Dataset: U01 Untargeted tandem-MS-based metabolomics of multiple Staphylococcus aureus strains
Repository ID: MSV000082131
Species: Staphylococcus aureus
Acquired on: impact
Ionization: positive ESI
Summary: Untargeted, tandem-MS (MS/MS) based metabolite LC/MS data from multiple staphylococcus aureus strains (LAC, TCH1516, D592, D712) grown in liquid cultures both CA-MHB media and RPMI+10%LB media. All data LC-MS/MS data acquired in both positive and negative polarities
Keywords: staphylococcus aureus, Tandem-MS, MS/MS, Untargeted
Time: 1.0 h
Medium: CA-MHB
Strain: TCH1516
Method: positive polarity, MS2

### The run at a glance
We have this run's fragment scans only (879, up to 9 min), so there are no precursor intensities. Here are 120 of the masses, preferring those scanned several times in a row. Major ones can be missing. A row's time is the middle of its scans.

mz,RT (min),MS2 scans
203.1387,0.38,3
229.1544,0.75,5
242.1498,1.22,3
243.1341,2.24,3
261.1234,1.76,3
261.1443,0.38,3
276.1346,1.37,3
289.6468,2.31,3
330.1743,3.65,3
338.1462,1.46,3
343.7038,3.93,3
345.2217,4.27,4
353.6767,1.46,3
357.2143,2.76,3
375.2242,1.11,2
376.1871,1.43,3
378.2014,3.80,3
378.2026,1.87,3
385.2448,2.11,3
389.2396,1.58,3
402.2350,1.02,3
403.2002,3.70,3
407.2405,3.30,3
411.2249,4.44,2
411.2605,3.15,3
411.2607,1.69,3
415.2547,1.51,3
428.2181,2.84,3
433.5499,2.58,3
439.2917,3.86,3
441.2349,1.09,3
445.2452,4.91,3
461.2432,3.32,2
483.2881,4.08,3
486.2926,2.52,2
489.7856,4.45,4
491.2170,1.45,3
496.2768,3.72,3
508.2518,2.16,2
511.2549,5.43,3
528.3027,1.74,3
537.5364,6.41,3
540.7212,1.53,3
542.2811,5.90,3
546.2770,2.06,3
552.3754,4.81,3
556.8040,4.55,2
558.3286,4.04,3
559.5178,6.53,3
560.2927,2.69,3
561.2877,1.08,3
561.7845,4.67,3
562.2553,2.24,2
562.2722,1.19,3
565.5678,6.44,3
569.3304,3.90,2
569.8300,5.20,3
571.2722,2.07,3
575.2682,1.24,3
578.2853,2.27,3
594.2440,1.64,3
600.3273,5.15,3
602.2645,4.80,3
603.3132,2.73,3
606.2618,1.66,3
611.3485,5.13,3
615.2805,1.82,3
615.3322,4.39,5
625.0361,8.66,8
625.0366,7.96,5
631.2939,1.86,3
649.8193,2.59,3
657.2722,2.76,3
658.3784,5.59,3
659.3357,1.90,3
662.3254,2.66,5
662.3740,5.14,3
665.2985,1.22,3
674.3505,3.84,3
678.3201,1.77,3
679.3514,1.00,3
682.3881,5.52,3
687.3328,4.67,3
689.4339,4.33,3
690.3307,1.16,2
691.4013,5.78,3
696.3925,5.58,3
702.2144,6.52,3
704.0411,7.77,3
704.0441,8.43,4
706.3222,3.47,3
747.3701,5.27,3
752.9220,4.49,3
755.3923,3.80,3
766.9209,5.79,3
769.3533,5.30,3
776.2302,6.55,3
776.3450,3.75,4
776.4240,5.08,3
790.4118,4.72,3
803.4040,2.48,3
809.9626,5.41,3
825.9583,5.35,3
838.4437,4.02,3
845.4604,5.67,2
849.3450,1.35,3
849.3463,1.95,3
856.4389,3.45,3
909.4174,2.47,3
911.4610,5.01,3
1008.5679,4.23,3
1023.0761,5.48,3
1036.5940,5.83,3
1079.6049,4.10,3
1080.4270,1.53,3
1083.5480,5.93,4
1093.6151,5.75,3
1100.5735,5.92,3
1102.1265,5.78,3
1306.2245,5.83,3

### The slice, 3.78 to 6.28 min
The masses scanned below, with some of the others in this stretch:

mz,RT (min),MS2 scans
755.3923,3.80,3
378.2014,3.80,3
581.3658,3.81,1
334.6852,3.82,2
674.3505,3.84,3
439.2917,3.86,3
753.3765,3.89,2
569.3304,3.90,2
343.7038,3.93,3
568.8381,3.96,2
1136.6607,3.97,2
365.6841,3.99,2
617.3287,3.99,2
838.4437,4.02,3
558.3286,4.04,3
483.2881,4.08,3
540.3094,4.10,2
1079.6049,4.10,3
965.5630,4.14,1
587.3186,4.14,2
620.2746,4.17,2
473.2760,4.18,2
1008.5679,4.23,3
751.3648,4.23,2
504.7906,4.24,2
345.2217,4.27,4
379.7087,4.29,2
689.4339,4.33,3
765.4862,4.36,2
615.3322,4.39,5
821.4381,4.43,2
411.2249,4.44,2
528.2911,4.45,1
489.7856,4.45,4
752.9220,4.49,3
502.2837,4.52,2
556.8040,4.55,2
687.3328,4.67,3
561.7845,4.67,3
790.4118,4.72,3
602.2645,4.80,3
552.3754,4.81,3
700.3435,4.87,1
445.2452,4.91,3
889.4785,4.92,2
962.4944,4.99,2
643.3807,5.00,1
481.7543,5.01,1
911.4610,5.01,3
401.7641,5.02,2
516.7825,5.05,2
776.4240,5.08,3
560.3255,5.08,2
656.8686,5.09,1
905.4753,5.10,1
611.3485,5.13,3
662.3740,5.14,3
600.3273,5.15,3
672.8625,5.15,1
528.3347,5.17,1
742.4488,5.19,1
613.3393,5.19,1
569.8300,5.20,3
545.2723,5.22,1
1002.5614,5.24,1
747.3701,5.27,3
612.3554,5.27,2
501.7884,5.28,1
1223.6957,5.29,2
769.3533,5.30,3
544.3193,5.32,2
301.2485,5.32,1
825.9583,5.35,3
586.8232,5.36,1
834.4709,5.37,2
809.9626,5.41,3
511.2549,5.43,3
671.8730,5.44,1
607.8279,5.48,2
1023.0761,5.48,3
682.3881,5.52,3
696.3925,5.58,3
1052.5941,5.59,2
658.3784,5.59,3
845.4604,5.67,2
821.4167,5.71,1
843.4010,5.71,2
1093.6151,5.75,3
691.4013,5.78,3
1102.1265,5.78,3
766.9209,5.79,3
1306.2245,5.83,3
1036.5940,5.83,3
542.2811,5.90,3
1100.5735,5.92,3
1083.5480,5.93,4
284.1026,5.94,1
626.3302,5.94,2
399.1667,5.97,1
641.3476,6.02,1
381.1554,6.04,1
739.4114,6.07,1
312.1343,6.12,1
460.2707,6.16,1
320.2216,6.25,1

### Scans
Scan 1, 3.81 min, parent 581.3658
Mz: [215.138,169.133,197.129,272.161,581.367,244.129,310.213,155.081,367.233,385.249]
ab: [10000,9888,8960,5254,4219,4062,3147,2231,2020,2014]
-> Tentatively CC(C)CC(NC(=O)C(NC(=O)C1CCCN1)C(C)C)C(=O)NCC(=O)N1CCCC1C(=O)NC(C(=O)O)C(C)C or a related isomer (C28H48N6O7, [M+H]+). Confidence 0.50. Class: Polypeptides.
Candidates for C28H48N6O7 [M+H]+, with the chance of each:
  CC(C)CC(NC(=O)C(NC(=O)C1CCCN1)C(C)C)C(=O)NCC(=O)N1CCCC1C(=O)NC(C(=O)O)C(C)C (0.19)
  something else (0.81)
Peak formulas, by exact mass:
  155.081 = C7H11N2O2+
  169.133 = C9H17N2O+
  197.129 = C10H17N2O2+
  215.138 = C10H19N2O3+
  367.233 = C18H31N4O4+
  385.249 = C23H33N2O3+ (loss of C5H16N4O4)
  581.367 = C28H49N6O7+ precursor

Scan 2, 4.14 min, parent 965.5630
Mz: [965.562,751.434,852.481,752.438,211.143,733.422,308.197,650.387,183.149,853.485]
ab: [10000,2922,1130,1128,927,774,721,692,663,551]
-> C45H77N10O13+; most likely C45H76N10O13 as [M+H]+. No structure assigned. Confidence 0.84. Class: Polypeptides.
Candidates for C45H76N10O13 [M+H]+, with the chance of each:
  CCC(C)C(N)C(=O)N1CCCC1C(=O)N1CCCC1C(=O)NC(CC(C)C)C(=O)NC(C(=O)NC(CCC(N)=O)C(=O)NC(C(=O)N1CCCC1C(=O)NC(C(=O)O)C(C)C)C(C)O)C(C)O (0.51)
  something else (0.49)
Peak formulas, by exact mass:
  183.149 = C10H19N2O+
  211.143 = C11H19N2O2+
  965.562 = C45H77N10O13+ precursor

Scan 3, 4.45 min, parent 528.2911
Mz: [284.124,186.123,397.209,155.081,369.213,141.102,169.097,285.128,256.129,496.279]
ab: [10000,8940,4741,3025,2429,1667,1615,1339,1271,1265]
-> No annotation.

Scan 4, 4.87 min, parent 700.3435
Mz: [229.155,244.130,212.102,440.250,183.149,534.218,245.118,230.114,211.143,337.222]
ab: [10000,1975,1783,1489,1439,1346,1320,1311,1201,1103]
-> No confident match or formula.

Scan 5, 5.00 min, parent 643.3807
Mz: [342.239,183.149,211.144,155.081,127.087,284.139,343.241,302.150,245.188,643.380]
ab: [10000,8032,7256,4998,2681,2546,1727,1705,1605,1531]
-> C33H51N6O7+; most likely C33H50N6O7 as [M+H]+. No structure assigned. Confidence 0.84. Class: Polypeptides.
Candidates for C33H50N6O7 [M+H]+, with the chance of each:
  CCC(C)C(NC(=O)C(NC(=O)C1CCCN1C(=O)C(Cc1ccccc1)NC(=O)C1CCCN1C(=O)CN)C(C)CC)C(=O)O (0.09)
  CCC(C)C(NC(=O)C1CCCN1C(=O)C(Cc1ccccc1)NC(=O)C1CCCN1C(=O)CN)C(=O)NC(CC(C)C)C(=O)O (0.03)
  something else (0.88)
Peak formulas, by exact mass:
  127.087 = C6H11N2O+
  155.081 = C7H11N2O2+
  183.149 = C10H19N2O+
  211.144 = C11H19N2O2+
  245.188 = C17H25O+
  284.139 = C16H18N3O2+
  643.380 = C33H51N6O7+ precursor

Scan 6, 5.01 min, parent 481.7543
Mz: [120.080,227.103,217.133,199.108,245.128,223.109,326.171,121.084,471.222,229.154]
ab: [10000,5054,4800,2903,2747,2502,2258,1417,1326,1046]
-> Low-mass fragments fit 120.080 C8H10N+. Possible markers: 120.080 (phenylalanine immonium).

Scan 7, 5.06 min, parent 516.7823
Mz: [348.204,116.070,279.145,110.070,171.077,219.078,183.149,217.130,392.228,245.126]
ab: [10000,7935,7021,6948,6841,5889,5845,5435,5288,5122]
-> Low-mass fragments fit 116.070 C5H10NO2+.

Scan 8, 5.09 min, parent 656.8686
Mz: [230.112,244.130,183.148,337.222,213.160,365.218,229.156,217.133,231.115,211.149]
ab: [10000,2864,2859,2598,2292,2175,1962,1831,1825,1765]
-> Not annotated.

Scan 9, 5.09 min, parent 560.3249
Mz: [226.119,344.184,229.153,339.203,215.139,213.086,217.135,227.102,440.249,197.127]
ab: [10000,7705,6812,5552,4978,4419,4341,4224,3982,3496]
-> Not annotated.

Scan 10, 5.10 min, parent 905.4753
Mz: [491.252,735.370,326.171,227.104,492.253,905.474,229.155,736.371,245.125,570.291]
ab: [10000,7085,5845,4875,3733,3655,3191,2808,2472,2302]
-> [M+H]+ of C46H64N8O11; probably CC(NC(=O)C(N)C(C)C)C(=O)N1CCCC1C(=O)NC(Cc1ccccc1)C(=O)N1CCCC1C(=O)NC(CCC(=O)O)C(=O)NC(C(=O)NC(Cc1ccccc1)C(=O)O)C(C)C or a near isomer. Confidence 0.75.
Peak formulas, by exact mass:
  229.155 = C11H21N2O3+
  905.474 = C46H65N8O11+ precursor

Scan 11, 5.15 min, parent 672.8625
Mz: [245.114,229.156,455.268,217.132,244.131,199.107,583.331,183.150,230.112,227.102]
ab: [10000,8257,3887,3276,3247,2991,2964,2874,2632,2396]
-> No annotation.

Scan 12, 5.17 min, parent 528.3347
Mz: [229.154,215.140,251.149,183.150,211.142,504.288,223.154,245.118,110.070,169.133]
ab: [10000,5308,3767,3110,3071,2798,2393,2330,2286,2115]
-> Unassigned.

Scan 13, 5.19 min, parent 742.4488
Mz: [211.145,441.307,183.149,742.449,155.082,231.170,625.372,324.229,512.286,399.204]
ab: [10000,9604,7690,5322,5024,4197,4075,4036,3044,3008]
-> Ion formula C38H60N7O8+; adduct and structure open. Confidence 0.97. Class: Polypeptides.
Peak formulas, by exact mass:
  155.082 = C7H11N2O2+
  183.149 = C10H19N2O+
  231.170 = C11H23N2O3+
  512.286 = C27H38N5O5+
  742.449 = C38H60N7O8+ precursor

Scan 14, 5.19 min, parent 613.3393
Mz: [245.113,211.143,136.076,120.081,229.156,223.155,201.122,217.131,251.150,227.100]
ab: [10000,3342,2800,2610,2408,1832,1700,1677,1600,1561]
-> Low-mass fragments fit 120.081 C8H10N+. Possible markers: 120.081 (phenylalanine immonium).

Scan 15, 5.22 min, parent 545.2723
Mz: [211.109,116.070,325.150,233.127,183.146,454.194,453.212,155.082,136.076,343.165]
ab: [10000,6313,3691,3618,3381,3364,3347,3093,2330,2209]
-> Low-mass fragments fit 116.070 C5H10NO2+.

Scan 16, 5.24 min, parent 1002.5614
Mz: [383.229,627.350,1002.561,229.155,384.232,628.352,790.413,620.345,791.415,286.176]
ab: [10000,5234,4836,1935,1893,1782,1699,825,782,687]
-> C52H76N9O11+; most likely C52H75N9O11 as [M+H]+. No structure assigned. Confidence 0.88.
Peak formulas, by exact mass:
  229.155 = C11H21N2O3+
  1002.561 = C52H76N9O11+ precursor

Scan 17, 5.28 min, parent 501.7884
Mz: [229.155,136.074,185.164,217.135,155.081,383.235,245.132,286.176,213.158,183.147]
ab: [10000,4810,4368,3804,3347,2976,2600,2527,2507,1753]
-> Unknown.

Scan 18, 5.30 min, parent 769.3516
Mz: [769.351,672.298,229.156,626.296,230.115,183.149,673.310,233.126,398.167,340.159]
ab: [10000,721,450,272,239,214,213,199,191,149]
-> C39H50N6NaO9+; most likely C39H50N6O9 as [M+Na]+. No structure assigned. This ion alone may not settle the call. Confidence 0.86.
Peak formulas, by exact mass:
  183.149 = C10H19N2O+
  769.351 = C39H50N6NaO9+ precursor

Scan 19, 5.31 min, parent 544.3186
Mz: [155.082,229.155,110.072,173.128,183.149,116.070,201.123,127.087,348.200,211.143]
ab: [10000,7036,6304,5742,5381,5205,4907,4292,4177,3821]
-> Low-mass fragments fit 116.070 C5H10NO2+.

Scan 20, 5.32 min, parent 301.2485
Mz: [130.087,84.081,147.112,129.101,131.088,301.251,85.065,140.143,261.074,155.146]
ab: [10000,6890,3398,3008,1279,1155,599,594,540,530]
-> Tentatively Lys-C10:0, CCCCCCCCCC(=O)NC(CCCCN)C(=O)O (C16H32N2O3, [M+H]+). Confidence 0.56.
Candidates for C16H32N2O3 [M+H]+, with the chance of each:
  Lys-C10:0, CCCCCCCCCC(=O)NC(CCCCN)C(=O)O (0.56)
  something else (0.44)
Peak formulas, by exact mass:
  84.081 = C5H10N+
  85.065 = C5H9O+
  129.101 = C6H13N2O+ (loss of C10H20O2)
  130.087 = C6H12NO2+ (loss of C10H21NO)
  140.143 = C9H18N+ (loss of C7H15NO3)
  147.112 = C6H15N2O2+ (loss of C10H18O)

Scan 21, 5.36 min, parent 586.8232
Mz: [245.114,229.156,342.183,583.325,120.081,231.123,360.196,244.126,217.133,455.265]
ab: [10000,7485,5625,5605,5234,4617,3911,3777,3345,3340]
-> Low-mass fragments fit 120.081 C8H10N+. Possible markers: 120.081 (phenylalanine immonium).

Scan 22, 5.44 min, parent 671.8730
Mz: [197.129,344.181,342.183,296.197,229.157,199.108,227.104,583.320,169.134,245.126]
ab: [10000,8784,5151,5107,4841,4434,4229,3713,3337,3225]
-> Low-mass fragments fit 169.134 C9H17N2O+.

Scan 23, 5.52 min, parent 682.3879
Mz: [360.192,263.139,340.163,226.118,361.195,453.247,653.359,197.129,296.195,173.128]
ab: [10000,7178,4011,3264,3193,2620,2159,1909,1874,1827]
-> Unknown.

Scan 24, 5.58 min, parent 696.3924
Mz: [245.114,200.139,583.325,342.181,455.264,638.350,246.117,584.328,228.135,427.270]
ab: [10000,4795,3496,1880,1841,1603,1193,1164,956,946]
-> Unassigned.

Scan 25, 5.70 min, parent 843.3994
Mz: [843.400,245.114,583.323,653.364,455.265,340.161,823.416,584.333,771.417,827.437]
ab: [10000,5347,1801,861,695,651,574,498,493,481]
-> C41H56N8NaO10+; most likely C41H56N8O10 as [M+Na]+. No structure assigned. This ion alone may not settle the call. Confidence 0.74.

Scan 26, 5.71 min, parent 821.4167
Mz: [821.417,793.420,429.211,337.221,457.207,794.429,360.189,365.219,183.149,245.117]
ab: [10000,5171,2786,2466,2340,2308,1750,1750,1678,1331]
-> Appears at about the same time as scan 25, and the two masses fit one molecule, C41H56N8O10, as [M+Na]+ there and [M+H]+ here. So this ion is probably C41H57N8O10+.
Peak formulas, by exact mass:
  183.149 = C10H19N2O+
  245.117 = C15H17O3+
  793.420 = C40H57N8O9+ (loss of CO)
  821.417 = C41H57N8O10+ precursor

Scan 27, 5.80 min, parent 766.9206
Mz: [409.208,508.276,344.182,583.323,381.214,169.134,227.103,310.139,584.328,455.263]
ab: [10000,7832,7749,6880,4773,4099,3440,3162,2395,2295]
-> Low-mass fragments fit 169.134 C9H17N2O+.

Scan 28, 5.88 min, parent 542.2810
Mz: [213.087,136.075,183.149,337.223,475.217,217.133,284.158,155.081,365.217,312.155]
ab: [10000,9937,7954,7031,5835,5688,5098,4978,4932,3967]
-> Not annotated.

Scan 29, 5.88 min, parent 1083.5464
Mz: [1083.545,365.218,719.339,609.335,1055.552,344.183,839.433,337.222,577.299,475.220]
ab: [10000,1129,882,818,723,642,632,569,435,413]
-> Neutral losses: CO to 1055.552.

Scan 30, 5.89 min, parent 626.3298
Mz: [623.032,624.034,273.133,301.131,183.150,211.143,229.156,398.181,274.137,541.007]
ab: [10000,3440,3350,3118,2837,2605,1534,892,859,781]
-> C31H44N7O7+; most likely C31H43N7O7 as [M+H]+. No structure assigned. Confidence 0.93.
Peak formulas, by exact mass:
  183.150 = C10H19N2O+
  211.143 = C11H19N2O2+
  301.131 = C20H17N2O+
  398.181 = C20H24N5O4+

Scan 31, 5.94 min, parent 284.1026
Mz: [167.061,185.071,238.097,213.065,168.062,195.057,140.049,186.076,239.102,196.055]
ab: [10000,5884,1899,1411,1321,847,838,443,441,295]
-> Tentatively 2-(9H-pyrido[3,4-b]indole-3-carbonylamino)propanoic acid, CC(NC(=O)c1cc2c(cn1)[nH]c1ccccc12)C(=O)O (C15H13N3O3, [M+H]+). Confidence 0.51.
Candidates for C15H13N3O3 [M+H]+, with the chance of each:
  2-(9H-pyrido[3,4-b]indole-3-carbonylamino)propanoic acid, CC(NC(=O)c1cc2c(cn1)[nH]c1ccccc12)C(=O)O (0.51)
  CC(NC(=O)c1nccc2c1[nH]c1ccccc12)C(=O)O (in silico) (0.08)
  something else (0.41)
Peak formulas, by exact mass:
  140.049 = C10H6N+ (loss of C5H8N2O3)
  167.061 = C11H7N2+ (loss of C4H7NO3)
  185.071 = C11H9N2O+ (loss of C4H5NO2)
  213.065 = C12H9N2O2+ (loss of C3H5NO)
  238.097 = C14H12N3O+ (loss of CH2O2)

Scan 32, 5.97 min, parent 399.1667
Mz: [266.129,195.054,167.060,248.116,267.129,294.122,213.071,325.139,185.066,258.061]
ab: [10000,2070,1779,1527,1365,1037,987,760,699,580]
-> C20H23N4O5+; most likely C20H22N4O5 as [M+H]+. No structure assigned. This scan alone may not settle the call. Confidence 0.92.
Candidates for C20H22N4O5 [M+H]+, with the chance of each:
  CC(C)C(NC(=O)c1cc2c(cn1)[nH]c1ccccc12)C(=O)NC(CO)C(=O)O (in silico) (0.18)
  something else (0.82)
Peak formulas, by exact mass:
  167.060 = C11H7N2+
  185.066 = C6H9N4O3+
  195.054 = C12H7N2O+
  248.116 = C16H14N3+ (loss of C4H9NO5)
  294.122 = C17H16N3O2+ (loss of C3H7NO3)

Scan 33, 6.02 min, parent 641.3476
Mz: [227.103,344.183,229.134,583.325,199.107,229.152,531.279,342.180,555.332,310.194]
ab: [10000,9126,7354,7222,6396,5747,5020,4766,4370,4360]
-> No annotation.

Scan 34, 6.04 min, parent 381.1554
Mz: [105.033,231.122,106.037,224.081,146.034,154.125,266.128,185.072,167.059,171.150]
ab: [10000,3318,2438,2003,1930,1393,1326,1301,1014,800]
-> Low-mass fragments fit 171.150 C9H19N2O+.

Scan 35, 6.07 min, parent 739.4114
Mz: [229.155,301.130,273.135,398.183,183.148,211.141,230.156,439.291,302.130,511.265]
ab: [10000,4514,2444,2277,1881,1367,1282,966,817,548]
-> C37H55N8O8+; most likely C37H54N8O8 as [M+H]+. No structure assigned. Confidence 0.81. Class: Carboxylic acids and derivatives.
Peak formulas, by exact mass:
  183.148 = C10H19N2O+
  229.155 = C11H21N2O3+

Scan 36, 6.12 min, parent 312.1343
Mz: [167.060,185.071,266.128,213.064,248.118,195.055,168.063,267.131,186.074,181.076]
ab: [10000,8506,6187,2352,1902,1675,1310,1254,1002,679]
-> Tentatively CC(C)C(NC(=O)c1cc2c(cn1)[nH]c1ccccc12)C(=O)O (C17H17N3O3, [M+H]+). Confidence 0.58.
Candidates for C17H17N3O3 [M+H]+, with the chance of each:
  CC(C)C(NC(=O)c1cc2c(cn1)[nH]c1ccccc12)C(=O)O (0.58)
  CC(C)C(NC(=O)c1nccc2c1[nH]c1ccccc12)C(=O)O (in silico) (0.05)
  something else (0.37)
Peak formulas, by exact mass:
  167.060 = C11H7N2+ (loss of C6H11NO3)
  181.076 = C12H9N2+ (loss of C5H9NO3)
  185.071 = C11H9N2O+ (loss of C6H9NO2)
  195.055 = C12H7N2O+ (loss of C5H11NO2)
  213.064 = C12H9N2O2+ (loss of C5H9NO)
  248.118 = C16H14N3+ (loss of CH2O2 + H2O)
  266.128 = C16H16N3O+ (loss of CH2O2)

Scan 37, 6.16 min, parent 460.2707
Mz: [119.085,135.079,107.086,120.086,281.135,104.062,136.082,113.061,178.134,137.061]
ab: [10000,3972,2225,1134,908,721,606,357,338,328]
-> Ion formula C26H38NO6+; adduct and structure open. This scan alone may not settle the call. Confidence 0.96.
Peak formulas, by exact mass:
  107.086 = C8H11+
  119.085 = C9H11+
  135.079 = C9H11O+
  281.135 = C15H21O5+ (loss of C11H17NO)

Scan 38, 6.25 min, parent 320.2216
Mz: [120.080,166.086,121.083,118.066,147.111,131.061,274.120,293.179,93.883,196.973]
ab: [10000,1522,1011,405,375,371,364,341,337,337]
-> Tentatively Phe-C10:0, CCCCCCCCCC(=O)NC(Cc1ccccc1)C(=O)O (C19H29NO3, [M+H]+). Confidence 0.54. Class: Carboxylic acids and derivatives. This scan alone may not settle the call.
Candidates for C19H29NO3 [M+H]+, with the chance of each:
  Phe-C10:0, CCCCCCCCCC(=O)NC(Cc1ccccc1)C(=O)O (0.54)
  something else (0.46)
Peak formulas, by exact mass:
  118.066 = C8H8N+
  120.080 = C8H10N+
  166.086 = C9H12NO2+ (loss of C10H18O)

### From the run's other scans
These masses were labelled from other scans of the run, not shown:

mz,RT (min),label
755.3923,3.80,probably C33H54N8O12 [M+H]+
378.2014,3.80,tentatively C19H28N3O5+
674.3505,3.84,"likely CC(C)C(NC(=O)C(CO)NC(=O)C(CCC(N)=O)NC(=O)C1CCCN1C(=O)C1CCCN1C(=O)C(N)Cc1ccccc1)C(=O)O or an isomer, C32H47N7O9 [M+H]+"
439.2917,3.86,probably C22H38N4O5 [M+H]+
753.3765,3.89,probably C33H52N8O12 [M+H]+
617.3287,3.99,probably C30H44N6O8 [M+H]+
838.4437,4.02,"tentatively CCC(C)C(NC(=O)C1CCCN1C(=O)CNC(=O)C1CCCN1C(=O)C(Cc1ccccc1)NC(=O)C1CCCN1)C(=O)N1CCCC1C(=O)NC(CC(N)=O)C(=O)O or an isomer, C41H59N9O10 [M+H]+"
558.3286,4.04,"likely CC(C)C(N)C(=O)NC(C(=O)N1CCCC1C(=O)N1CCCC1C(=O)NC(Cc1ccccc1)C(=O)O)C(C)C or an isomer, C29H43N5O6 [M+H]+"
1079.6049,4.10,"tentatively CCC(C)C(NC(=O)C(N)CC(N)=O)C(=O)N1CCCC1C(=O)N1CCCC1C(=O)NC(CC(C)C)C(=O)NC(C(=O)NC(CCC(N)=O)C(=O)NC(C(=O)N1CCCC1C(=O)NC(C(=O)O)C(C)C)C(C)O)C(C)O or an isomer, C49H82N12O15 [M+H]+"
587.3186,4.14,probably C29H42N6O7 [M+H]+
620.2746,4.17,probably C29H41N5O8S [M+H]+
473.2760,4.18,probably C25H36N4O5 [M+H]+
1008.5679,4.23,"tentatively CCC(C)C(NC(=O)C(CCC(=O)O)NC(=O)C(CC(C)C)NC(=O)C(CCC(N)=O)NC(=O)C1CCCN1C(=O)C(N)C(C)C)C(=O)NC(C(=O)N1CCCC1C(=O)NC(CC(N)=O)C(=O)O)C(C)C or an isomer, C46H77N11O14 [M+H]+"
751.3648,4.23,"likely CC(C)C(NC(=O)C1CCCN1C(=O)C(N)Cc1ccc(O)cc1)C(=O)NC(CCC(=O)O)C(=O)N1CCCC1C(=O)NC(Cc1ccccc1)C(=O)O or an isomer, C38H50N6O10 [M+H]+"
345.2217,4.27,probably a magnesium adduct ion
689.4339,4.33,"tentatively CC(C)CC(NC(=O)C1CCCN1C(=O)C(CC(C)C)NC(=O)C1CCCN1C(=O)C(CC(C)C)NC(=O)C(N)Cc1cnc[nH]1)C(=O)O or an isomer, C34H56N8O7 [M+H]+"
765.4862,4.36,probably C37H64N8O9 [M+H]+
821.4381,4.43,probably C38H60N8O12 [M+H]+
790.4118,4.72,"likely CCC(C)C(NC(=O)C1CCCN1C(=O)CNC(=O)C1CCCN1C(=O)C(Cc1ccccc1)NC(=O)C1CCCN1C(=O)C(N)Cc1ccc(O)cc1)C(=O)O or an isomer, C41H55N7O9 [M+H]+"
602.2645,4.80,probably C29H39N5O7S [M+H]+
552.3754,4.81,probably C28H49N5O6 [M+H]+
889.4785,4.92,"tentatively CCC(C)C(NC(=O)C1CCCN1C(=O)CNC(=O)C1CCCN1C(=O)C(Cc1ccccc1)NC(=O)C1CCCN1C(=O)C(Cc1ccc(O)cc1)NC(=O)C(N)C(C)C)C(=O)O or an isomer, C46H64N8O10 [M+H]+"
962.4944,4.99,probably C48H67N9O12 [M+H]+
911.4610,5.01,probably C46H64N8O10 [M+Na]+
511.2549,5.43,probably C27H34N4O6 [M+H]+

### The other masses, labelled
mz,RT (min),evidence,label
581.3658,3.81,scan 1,"tentatively CC(C)CC(NC(=O)C(NC(=O)C1CCCN1)C(C)C)C(=O)NCC(=O)N1CCCC1C(=O)NC(C(=O)O)C(C)C or an isomer, C28H48N6O7 [M+H]+"
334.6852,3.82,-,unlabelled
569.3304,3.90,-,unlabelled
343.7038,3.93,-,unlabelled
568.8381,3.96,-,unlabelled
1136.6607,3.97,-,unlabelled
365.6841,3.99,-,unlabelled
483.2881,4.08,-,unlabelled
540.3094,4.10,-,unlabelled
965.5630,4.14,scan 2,probably C45H76N10O13 [M+H]+
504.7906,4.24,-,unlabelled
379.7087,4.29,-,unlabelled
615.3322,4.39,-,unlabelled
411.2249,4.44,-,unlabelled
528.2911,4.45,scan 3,unlabelled
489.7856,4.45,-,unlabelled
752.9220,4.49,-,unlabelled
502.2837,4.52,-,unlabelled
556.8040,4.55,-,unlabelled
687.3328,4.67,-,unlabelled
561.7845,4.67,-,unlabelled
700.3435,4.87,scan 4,unlabelled
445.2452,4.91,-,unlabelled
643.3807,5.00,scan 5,probably C33H50N6O7 [M+H]+
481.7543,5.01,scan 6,unlabelled
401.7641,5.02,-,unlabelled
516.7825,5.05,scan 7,unlabelled
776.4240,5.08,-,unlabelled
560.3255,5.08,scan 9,unlabelled
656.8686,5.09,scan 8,unlabelled
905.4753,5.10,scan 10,"likely CC(NC(=O)C(N)C(C)C)C(=O)N1CCCC1C(=O)NC(Cc1ccccc1)C(=O)N1CCCC1C(=O)NC(CCC(=O)O)C(=O)NC(C(=O)NC(Cc1ccccc1)C(=O)O)C(C)C or an isomer, C46H64N8O11 [M+H]+"
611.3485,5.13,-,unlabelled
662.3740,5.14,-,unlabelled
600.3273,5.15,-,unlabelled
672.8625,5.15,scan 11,unlabelled
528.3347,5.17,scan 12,unlabelled
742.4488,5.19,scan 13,C38H60N7O8+
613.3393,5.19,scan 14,unlabelled
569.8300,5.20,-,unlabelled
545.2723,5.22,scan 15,unlabelled
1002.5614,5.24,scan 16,probably C52H75N9O11 [M+H]+
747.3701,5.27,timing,probably [M+H]+ of the molecule that gives 769.3533 (C39H50N6O9)
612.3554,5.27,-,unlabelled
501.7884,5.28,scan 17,unlabelled
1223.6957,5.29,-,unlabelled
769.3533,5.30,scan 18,probably C39H50N6O9 [M+Na]+
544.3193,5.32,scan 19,unlabelled
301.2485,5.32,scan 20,"tentatively Lys-C10:0, C16H32N2O3 [M+H]+"
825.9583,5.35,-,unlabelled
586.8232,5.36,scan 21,unlabelled
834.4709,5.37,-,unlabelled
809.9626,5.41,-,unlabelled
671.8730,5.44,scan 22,unlabelled
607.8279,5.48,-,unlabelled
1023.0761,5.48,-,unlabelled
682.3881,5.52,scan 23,unlabelled
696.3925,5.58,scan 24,unlabelled
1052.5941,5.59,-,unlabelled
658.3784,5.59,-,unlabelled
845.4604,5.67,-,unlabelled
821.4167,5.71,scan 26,probably C41H56N8O10 [M+H]+
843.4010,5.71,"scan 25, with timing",probably [M+Na]+ of the molecule that gives 821.4167 (C41H56N8O10)
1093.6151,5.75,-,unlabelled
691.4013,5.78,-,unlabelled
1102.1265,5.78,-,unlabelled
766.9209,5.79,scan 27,unlabelled
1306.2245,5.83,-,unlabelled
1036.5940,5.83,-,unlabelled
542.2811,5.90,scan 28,unlabelled
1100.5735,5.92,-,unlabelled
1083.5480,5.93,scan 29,unlabelled
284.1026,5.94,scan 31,"tentatively 2-(9H-pyrido[3,4-b]indole-3-carbonylamino)propanoic acid, C15H13N3O3 [M+H]+"
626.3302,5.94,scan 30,probably C31H43N7O7 [M+H]+
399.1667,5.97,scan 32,probably C20H22N4O5 [M+H]+
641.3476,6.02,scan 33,unlabelled
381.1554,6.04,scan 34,unlabelled
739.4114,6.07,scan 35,probably C37H54N8O8 [M+H]+
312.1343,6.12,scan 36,"tentatively CC(C)C(NC(=O)c1cc2c(cn1)[nH]c1ccccc12)C(=O)O, C17H17N3O3 [M+H]+"
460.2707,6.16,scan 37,probably C26H38NO6+
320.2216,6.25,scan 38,"tentatively Phe-C10:0, C19H29NO3 [M+H]+"

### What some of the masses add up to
- At 5.30 min, 2 masses probably come from one molecule, C39H50N6O9: 769.3533 [M+Na]+ and 747.3701 [M+H]+.
- At 5.71 min, 2 masses probably come from one molecule, C41H56N8O10: 821.4167 [M+H]+ and 843.4010 [M+Na]+.